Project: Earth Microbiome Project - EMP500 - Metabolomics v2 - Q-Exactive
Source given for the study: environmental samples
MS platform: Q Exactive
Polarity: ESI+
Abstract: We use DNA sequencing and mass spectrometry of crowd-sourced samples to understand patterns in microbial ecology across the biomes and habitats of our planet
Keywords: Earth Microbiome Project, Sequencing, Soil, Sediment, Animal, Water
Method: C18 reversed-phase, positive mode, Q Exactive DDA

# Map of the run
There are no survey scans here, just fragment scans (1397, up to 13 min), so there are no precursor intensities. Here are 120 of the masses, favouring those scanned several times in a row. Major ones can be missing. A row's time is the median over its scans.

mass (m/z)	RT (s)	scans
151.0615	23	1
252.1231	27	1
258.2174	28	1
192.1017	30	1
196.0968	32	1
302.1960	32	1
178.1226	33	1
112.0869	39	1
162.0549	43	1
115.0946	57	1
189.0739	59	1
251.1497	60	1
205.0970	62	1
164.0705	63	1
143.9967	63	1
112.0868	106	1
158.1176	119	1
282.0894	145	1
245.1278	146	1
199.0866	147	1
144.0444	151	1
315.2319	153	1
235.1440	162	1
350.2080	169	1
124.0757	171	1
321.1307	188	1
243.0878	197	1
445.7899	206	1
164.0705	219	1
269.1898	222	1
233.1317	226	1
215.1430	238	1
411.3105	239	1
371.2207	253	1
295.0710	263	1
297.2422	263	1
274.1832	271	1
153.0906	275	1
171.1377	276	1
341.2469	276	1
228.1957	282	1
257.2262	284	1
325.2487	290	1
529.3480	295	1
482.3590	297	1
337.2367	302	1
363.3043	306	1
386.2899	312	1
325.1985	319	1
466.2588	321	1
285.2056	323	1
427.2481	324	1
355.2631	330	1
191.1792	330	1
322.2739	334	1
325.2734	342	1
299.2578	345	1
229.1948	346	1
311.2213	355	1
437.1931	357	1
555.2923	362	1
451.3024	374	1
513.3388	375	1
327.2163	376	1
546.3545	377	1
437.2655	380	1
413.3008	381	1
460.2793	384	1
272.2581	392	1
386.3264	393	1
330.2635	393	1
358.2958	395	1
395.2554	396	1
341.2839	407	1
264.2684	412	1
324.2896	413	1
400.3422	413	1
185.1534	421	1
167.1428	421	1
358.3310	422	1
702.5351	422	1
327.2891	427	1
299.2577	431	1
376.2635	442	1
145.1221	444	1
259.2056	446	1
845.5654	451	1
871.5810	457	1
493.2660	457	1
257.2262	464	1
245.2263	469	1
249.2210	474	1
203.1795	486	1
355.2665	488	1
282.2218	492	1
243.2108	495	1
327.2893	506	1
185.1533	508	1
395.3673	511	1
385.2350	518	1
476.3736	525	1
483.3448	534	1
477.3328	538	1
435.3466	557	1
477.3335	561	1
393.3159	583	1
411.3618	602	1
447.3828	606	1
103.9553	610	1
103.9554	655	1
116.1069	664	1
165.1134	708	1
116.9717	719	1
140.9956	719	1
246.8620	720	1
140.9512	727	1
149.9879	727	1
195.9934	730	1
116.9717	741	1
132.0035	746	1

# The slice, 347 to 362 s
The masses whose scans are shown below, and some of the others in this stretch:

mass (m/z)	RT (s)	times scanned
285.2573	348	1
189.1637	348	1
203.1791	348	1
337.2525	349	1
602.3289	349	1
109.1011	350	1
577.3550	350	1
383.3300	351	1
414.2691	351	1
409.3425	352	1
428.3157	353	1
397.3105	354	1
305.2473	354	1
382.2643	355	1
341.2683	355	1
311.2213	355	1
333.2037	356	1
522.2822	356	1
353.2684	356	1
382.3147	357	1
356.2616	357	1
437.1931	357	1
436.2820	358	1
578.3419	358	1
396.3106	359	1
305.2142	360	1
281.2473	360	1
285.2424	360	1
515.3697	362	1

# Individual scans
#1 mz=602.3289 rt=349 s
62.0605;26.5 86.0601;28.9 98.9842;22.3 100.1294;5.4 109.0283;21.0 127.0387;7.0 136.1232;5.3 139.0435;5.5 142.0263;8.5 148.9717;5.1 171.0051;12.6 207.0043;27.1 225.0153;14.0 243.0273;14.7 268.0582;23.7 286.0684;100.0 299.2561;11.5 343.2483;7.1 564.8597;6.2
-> Fragments with one fitting formula: 127.0387 C6H7O3+, 109.0283 C6H5O2+, 86.0601 C4H8NO+, 62.0605 C2H8NO+. Formula: undetermined. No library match.

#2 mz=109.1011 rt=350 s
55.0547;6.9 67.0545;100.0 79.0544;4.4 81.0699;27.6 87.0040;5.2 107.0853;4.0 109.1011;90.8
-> Ion formula C8H13+; adduct and structure open. Estimated probability 1.00.
Peak assignments: 55.0547 = C4H7+ (loss of C4H6); 67.0545 = C5H7+ (loss of C3H6); 79.0544 = C6H7+ (loss of C2H6); 81.0699 = C6H9+ (loss of C2H4); 109.1011 = C8H13+ (precursor)

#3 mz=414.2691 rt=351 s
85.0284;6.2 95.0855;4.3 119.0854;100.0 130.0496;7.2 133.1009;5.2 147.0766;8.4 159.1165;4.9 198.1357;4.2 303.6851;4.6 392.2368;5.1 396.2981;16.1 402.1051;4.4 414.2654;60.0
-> Fragments with one fitting formula: 147.0766 C5H11N2O3+, 133.1009 C10H13+, 130.0496 C5H8NO3+, 119.0854 C9H11+, 85.0284 C4H5O2+. Formula candidates: C18H40NO9+, score 0.42. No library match.

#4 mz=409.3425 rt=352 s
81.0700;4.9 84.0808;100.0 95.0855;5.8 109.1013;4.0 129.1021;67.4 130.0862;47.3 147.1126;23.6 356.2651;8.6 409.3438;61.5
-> C24H45N2O3+; most likely C24H44N2O3 as [M+H]+. No structure assigned. Estimated probability 0.98. Likely class: Carboxylic acids and derivatives.
Peak assignments: 81.0700 = C6H9+; 84.0808 = C5H10N+; 95.0855 = C7H11+; 109.1013 = C8H13+; 129.1021 = C6H13N2O+; 130.0862 = C6H12NO2+; 147.1126 = C6H15N2O2+; 409.3438 = C24H45N2O3+ (precursor)

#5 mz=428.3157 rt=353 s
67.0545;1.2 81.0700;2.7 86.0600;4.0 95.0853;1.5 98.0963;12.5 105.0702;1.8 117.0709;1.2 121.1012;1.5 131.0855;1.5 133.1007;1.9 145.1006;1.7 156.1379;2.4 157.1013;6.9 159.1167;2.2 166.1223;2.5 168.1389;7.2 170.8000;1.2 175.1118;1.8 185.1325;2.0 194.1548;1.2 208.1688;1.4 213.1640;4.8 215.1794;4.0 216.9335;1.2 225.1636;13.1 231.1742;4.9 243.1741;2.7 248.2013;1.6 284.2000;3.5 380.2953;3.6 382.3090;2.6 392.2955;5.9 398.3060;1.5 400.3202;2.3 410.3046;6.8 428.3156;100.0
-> Ion formula C27H42NO3+; adduct and structure open. Estimated probability 0.96. Likely class: Steroids and steroid derivatives.
Peak assignments: 67.0545 = C5H7+; 81.0700 = C6H9+; 86.0600 = C4H8NO+; 95.0853 = C7H11+; 98.0963 = C6H12N+; 105.0702 = C8H9+; 131.0855 = C10H11+; 133.1007 = C10H13+; 145.1006 = C11H13+; 156.1379 = C9H18NO+; 157.1013 = C12H13+; 159.1167 = C12H15+; 166.1223 = C10H16NO+; 168.1389 = C10H18NO+; 175.1118 = C12H15O+; 185.1325 = C14H17+; 194.1548 = C12H20NO+; 208.1688 = C13H22NO+; 213.1640 = C16H21+; 215.1794 = C16H23+; 225.1636 = C17H21+; 231.1742 = C16H23O+; 243.1741 = C17H23O+; 248.2013 = C16H26NO+; 284.2000 = C19H26NO+; 380.2953 = C26H38NO+ (loss of CH4O2); 382.3090 = C26H40NO+ (loss of CH2O2); 392.2955 = C27H38NO+ (loss of 2 H2O); 398.3060 = C26H40NO2+ (loss of CH2O); 400.3202 = C26H42NO2+ (loss of CO); 410.3046 = C27H40NO2+ (loss of H2O); 428.3156 = C27H42NO3+ (precursor)

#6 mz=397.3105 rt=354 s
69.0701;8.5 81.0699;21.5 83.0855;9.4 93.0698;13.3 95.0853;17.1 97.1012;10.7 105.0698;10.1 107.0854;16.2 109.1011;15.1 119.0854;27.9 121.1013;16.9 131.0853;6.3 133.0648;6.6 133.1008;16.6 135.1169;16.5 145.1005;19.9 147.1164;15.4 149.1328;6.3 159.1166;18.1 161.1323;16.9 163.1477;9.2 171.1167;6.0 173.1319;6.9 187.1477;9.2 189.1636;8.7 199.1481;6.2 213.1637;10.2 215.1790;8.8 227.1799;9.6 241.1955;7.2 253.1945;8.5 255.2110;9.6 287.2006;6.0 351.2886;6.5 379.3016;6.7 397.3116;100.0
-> Ion formula C27H41O2+; adduct and structure open. Estimated probability 1.00. Likely class: Steroids and steroid derivatives.
Peak assignments: 69.0701 = C5H9+; 81.0699 = C6H9+; 83.0855 = C6H11+; 93.0698 = C7H9+; 95.0853 = C7H11+; 97.1012 = C7H13+; 105.0698 = C8H9+; 107.0854 = C8H11+; 109.1011 = C8H13+; 119.0854 = C9H11+; 131.0853 = C10H11+; 133.0648 = C9H9O+; 133.1008 = C10H13+; 135.1169 = C10H15+; 145.1005 = C11H13+; 147.1164 = C11H15+; 149.1328 = C11H17+; 159.1166 = C12H15+; 161.1323 = C12H17+; 163.1477 = C12H19+; 171.1167 = C13H15+; 173.1319 = C13H17+; 187.1477 = C14H19+; 189.1636 = C14H21+; 199.1481 = C15H19+; 213.1637 = C16H21+; 215.1790 = C16H23+; 227.1799 = C17H23+; 241.1955 = C18H25+; 253.1945 = C19H25+; 255.2110 = C19H27+; 287.2006 = C19H27O2+; 397.3116 = C27H41O2+ (precursor)

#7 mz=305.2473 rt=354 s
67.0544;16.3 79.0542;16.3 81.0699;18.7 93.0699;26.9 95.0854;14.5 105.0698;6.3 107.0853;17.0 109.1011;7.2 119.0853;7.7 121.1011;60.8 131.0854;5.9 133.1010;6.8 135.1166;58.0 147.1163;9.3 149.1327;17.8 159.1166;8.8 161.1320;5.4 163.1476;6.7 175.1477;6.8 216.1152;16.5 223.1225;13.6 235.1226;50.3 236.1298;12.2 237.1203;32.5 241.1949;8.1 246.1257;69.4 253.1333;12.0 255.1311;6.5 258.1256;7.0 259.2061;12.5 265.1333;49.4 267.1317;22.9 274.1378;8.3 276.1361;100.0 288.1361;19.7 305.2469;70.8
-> Ion formula C20H33O2+; adduct and structure open. Much of the strong signal is not assigned to this ion.

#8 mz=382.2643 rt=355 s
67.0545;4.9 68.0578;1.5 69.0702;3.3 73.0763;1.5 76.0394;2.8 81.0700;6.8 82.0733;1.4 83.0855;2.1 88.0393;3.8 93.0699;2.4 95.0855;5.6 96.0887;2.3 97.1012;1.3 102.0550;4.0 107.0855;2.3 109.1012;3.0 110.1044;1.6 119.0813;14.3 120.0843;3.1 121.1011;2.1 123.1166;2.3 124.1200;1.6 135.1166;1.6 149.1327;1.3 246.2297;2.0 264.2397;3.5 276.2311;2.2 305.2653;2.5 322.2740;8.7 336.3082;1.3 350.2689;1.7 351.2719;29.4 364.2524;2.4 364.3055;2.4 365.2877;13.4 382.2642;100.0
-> Fragments with one fitting formula: 135.1166 C10H15+, 123.1166 C9H15+, 119.0813 C4H11N2O2+, 109.1012 C8H13+, 107.0855 C8H11+, 102.0550 C4H8NO2+, 95.0855 C7H11+, 93.0699 C7H9+, 88.0393 C3H6NO2+, 83.0855 C6H11+, 81.0700 C6H9+, 76.0394 C2H6NO2+, 73.0763 C3H9N2+, 69.0702 C5H9+, 67.0545 C5H7+. Formula: undetermined. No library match.

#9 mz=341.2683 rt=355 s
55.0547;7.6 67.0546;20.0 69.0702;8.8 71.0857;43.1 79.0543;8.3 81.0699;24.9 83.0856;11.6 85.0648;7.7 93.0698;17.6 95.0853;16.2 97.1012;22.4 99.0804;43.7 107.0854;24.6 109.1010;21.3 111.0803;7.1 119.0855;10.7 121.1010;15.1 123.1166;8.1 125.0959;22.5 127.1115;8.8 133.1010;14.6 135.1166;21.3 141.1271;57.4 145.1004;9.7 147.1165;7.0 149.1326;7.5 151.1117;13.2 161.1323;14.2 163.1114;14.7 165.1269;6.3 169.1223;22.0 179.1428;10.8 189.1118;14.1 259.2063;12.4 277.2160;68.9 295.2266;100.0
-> Ion formula C20H37O4+; adduct and structure open. Estimated probability 1.00.
Peak assignments: 55.0547 = C4H7+; 67.0546 = C5H7+; 69.0702 = C5H9+; 71.0857 = C5H11+; 79.0543 = C6H7+; 81.0699 = C6H9+; 83.0856 = C6H11+; 85.0648 = C5H9O+; 93.0698 = C7H9+; 95.0853 = C7H11+; 97.1012 = C7H13+; 99.0804 = C6H11O+; 107.0854 = C8H11+; 109.1010 = C8H13+; 111.0803 = C7H11O+; 119.0855 = C9H11+; 123.1166 = C9H15+; 125.0959 = C8H13O+; 127.1115 = C8H15O+; 133.1010 = C10H13+; 135.1166 = C10H15+; 141.1271 = C9H17O+; 145.1004 = C11H13+; 147.1165 = C11H15+; 149.1326 = C11H17+; 151.1117 = C10H15O+; 161.1323 = C12H17+; 163.1114 = C11H15O+; 165.1269 = C11H17O+; 169.1223 = C10H17O2+; 179.1428 = C12H19O+; 189.1118 = C9H17O4+; 259.2063 = C18H27O+; 277.2160 = C18H29O2+; 295.2266 = C18H31O3+ (loss of C2H6O)

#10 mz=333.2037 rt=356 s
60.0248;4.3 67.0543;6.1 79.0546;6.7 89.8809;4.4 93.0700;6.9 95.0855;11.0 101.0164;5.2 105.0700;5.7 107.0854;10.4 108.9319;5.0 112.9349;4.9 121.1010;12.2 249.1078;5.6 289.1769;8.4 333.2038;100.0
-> Ion formula probably C18H30NaO4+. This ion alone may not settle the call. Estimated probability 0.69.
Peak assignments: 67.0543 = C5H7+; 79.0546 = C6H7+; 93.0700 = C7H9+; 95.0855 = C7H11+; 105.0700 = C8H9+; 107.0854 = C8H11+; 289.1769 = C16H26NaO3+ (loss of C2H4O); 333.2038 = C18H30NaO4+ (precursor)

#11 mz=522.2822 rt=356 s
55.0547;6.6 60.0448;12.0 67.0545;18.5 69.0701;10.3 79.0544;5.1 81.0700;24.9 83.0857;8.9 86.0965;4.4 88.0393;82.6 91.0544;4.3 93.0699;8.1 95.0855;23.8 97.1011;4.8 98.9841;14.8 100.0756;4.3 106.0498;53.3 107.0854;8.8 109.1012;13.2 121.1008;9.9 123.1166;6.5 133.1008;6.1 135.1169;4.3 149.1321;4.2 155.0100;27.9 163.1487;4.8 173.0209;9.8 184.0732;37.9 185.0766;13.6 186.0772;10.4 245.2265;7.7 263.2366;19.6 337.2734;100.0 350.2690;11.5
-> Probably LPS 18:2, C24H44NO9P, as [M+H]+. Estimated probability 0.80.
Peak assignments: 55.0547 = C4H7+; 60.0448 = C2H6NO+; 67.0545 = C5H7+; 69.0701 = C5H9+; 79.0544 = C6H7+; 81.0700 = C6H9+; 83.0857 = C6H11+; 86.0965 = C5H12N+; 88.0393 = C3H6NO2+; 91.0544 = C7H7+; 93.0699 = C7H9+; 95.0855 = C7H11+; 97.1011 = C7H13+; 98.9841 = H4O4P+; 100.0756 = C5H10NO+; 106.0498 = C3H8NO3+; 107.0854 = C8H11+; 109.1012 = C8H13+; 123.1166 = C9H15+; 133.1008 = C10H13+; 135.1169 = C10H15+; 149.1321 = C11H17+; 155.0100 = C3H8O5P+; 163.1487 = C12H19+; 173.0209 = C3H10O6P+; 184.0732 = C5H15NO4P+; 245.2265 = C18H29+; 263.2366 = C18H31O+; 337.2734 = C21H37O3+; 350.2690 = C21H36NO3+

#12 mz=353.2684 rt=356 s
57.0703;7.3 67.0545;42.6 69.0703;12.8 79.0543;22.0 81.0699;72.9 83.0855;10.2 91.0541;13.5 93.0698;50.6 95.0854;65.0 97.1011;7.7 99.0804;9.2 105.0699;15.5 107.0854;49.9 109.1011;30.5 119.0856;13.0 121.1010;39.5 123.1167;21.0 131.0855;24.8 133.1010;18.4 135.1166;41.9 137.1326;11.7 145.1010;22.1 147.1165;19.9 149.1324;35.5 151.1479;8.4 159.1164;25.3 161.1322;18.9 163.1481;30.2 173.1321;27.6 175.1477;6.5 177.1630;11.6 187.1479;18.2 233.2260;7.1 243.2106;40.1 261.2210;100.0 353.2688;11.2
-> Tentatively the lipid MG 18:3 (C21H36O4, [M+H]+). Estimated probability 0.57.
Peak assignments: 57.0703 = C4H9+; 67.0545 = C5H7+; 69.0703 = C5H9+; 79.0543 = C6H7+; 81.0699 = C6H9+; 83.0855 = C6H11+; 91.0541 = C7H7+; 93.0698 = C7H9+; 95.0854 = C7H11+; 97.1011 = C7H13+; 99.0804 = C6H11O+; 105.0699 = C8H9+; 107.0854 = C8H11+; 109.1011 = C8H13+; 119.0856 = C9H11+; 123.1167 = C9H15+; 131.0855 = C10H11+; 133.1010 = C10H13+; 135.1166 = C10H15+; 137.1326 = C10H17+; 145.1010 = C11H13+; 147.1165 = C11H15+; 149.1324 = C11H17+; 151.1479 = C11H19+; 159.1164 = C12H15+; 161.1322 = C12H17+; 163.1481 = C12H19+; 173.1321 = C13H17+; 175.1477 = C13H19+; 177.1630 = C13H21+; 187.1479 = C14H19+; 233.2260 = C17H29+; 243.2106 = C18H27+; 261.2210 = C18H29O+ (loss of C3H8O3); 353.2688 = C21H37O4+ (precursor)

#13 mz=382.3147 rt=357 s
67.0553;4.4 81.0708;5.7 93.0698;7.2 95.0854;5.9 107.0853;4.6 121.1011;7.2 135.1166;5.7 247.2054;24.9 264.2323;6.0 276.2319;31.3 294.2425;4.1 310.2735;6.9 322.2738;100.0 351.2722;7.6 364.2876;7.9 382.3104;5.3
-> Fragments with one fitting formula: 135.1166 C10H15+, 95.0854 C7H11+, 93.0698 C7H9+. Formula: undetermined. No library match.

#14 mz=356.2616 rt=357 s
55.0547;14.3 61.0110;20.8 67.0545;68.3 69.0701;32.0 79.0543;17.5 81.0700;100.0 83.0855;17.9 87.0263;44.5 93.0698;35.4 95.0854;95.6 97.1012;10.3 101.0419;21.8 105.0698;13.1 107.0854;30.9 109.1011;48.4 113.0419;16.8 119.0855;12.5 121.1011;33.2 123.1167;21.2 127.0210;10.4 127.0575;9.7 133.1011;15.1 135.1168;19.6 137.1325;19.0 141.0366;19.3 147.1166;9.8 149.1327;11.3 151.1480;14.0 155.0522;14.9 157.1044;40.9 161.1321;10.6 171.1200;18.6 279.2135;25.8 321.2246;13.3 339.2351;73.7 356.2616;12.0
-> Ion C20H38NO2S+; neutral C20H37NO2S, RDBE 3; structure open.
Peak assignments: 55.0547 = C4H7+; 61.0110 = C2H5S+; 67.0545 = C5H7+; 69.0701 = C5H9+; 79.0543 = C6H7+; 81.0700 = C6H9+; 83.0855 = C6H11+; 87.0263 = C4H7S+; 93.0698 = C7H9+; 95.0854 = C7H11+; 97.1012 = C7H13+; 101.0419 = C5H9S+; 105.0698 = C8H9+; 107.0854 = C8H11+; 109.1011 = C8H13+; 113.0419 = C6H9S+; 119.0855 = C9H11+; 123.1167 = C9H15+; 127.0210 = C6H7OS+; 127.0575 = C7H11S+; 133.1011 = C10H13+; 135.1168 = C10H15+; 137.1325 = C10H17+; 141.0366 = C7H9OS+; 147.1166 = C11H15+; 149.1327 = C11H17+; 151.1480 = C11H19+; 155.0522 = C8H11OS+; 157.1044 = C9H17S+; 161.1321 = C12H17+; 171.1200 = C10H19S+; 279.2135 = C18H31S+ (loss of C2H7NO2); 321.2246 = C20H33OS+ (loss of H2O + NH3); 339.2351 = C20H35O2S+ (loss of NH3); 356.2616 = C20H38NO2S+ (precursor)

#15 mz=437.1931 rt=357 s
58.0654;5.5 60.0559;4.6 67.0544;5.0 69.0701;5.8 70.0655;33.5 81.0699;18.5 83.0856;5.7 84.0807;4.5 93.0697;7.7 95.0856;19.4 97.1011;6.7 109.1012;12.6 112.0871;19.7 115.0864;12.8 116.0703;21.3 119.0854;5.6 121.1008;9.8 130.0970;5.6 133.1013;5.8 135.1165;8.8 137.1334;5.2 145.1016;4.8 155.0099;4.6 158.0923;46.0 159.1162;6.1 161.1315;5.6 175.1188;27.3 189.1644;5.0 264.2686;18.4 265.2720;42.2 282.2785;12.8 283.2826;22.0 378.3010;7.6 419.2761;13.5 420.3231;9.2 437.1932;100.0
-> Fragments with one fitting formula: 158.0923 C6H12N3O2+, 145.1016 C11H13+, 135.1165 C10H15+, 133.1013 C10H13+, 130.0970 C5H12N3O+, 119.0854 C9H11+, 116.0703 C5H10NO2+, 115.0864 C5H11N2O+, 112.0871 C5H10N3+, 109.1012 C8H13+, 97.1011 C7H13+, 95.0856 C7H11+, 93.0697 C7H9+, 84.0807 C5H10N+, 83.0856 C6H11+, 81.0699 C6H9+, 70.0655 C4H8N+, 69.0701 C5H9+, 67.0544 C5H7+, 58.0654 C3H8N+. Often a marker: 70.0655 (proline immonium); isomers are possible. Formula: undetermined. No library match.

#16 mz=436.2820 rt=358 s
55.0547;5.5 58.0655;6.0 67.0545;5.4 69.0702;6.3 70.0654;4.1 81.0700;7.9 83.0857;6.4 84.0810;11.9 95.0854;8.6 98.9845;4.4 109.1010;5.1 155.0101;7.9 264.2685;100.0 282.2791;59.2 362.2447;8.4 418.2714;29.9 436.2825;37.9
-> Probably LPE O-16:2, C21H42NO6P, as [M+H]+. Estimated probability 0.75.
Peak assignments: 55.0547 = C4H7+; 58.0655 = C3H8N+; 67.0545 = C5H7+; 69.0702 = C5H9+; 70.0654 = C4H8N+; 81.0700 = C6H9+; 83.0857 = C6H11+; 84.0810 = C5H10N+; 95.0854 = C7H11+; 98.9845 = H4O4P+; 109.1010 = C8H13+; 155.0101 = C3H8O5P+; 264.2685 = C18H34N+; 282.2791 = C18H36NO+; 362.2447 = C18H37NO4P+ (loss of C3H6O2); 418.2714 = C21H41NO5P+ (loss of H2O); 436.2825 = C21H43NO6P+ (precursor)

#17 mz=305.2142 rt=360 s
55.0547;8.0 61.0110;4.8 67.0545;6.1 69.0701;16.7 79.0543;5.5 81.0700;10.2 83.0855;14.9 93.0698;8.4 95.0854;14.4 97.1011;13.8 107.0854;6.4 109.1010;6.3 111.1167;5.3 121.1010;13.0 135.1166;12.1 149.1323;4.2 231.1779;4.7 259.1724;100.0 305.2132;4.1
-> C16H33O3S+; most likely C16H32O3S as [M+H]+. No structure assigned. Estimated probability 0.78.
Peak assignments: 55.0547 = C4H7+; 61.0110 = C2H5S+; 67.0545 = C5H7+; 69.0701 = C5H9+; 79.0543 = C6H7+; 81.0700 = C6H9+; 83.0855 = C6H11+; 93.0698 = C7H9+; 95.0854 = C7H11+; 97.1011 = C7H13+; 107.0854 = C8H11+; 109.1010 = C8H13+; 111.1167 = C8H15+; 135.1166 = C10H15+; 149.1323 = C11H17+; 231.1779 = C13H27OS+ (loss of C3H6O2); 259.1724 = C14H27O2S+ (loss of C2H6O); 305.2132 = C16H33O3S+ (precursor)

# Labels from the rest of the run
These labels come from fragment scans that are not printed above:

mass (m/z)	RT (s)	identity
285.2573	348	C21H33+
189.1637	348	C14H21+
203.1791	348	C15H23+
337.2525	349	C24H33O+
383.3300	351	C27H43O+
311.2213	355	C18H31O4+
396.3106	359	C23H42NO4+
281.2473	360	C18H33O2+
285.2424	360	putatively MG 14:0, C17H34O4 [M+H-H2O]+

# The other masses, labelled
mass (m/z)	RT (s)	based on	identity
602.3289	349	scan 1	unknown
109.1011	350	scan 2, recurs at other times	C8H13+ (perhaps background, or a peak's tail)
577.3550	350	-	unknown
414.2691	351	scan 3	unknown
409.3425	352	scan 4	probably C24H44N2O3 [M+H]+
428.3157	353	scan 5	C27H42NO3+
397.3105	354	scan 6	C27H41O2+
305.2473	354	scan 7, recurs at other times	probably C20H33O2+ (the spectrum may be mixed) (perhaps background, or a peak's tail)
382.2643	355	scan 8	unknown
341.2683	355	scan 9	C20H37O4+
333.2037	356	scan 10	tentatively C18H30NaO4+
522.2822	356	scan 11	likely LPS 18:2, C24H44NO9P [M+H]+
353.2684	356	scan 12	tentatively MG 18:3, C21H36O4 [M+H]+
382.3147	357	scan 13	unknown
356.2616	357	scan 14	C20H38NO2S+
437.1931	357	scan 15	unknown
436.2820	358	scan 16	likely LPE O-16:2, C21H42NO6P [M+H]+
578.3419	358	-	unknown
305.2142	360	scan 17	probably C16H32O3S [M+H]+
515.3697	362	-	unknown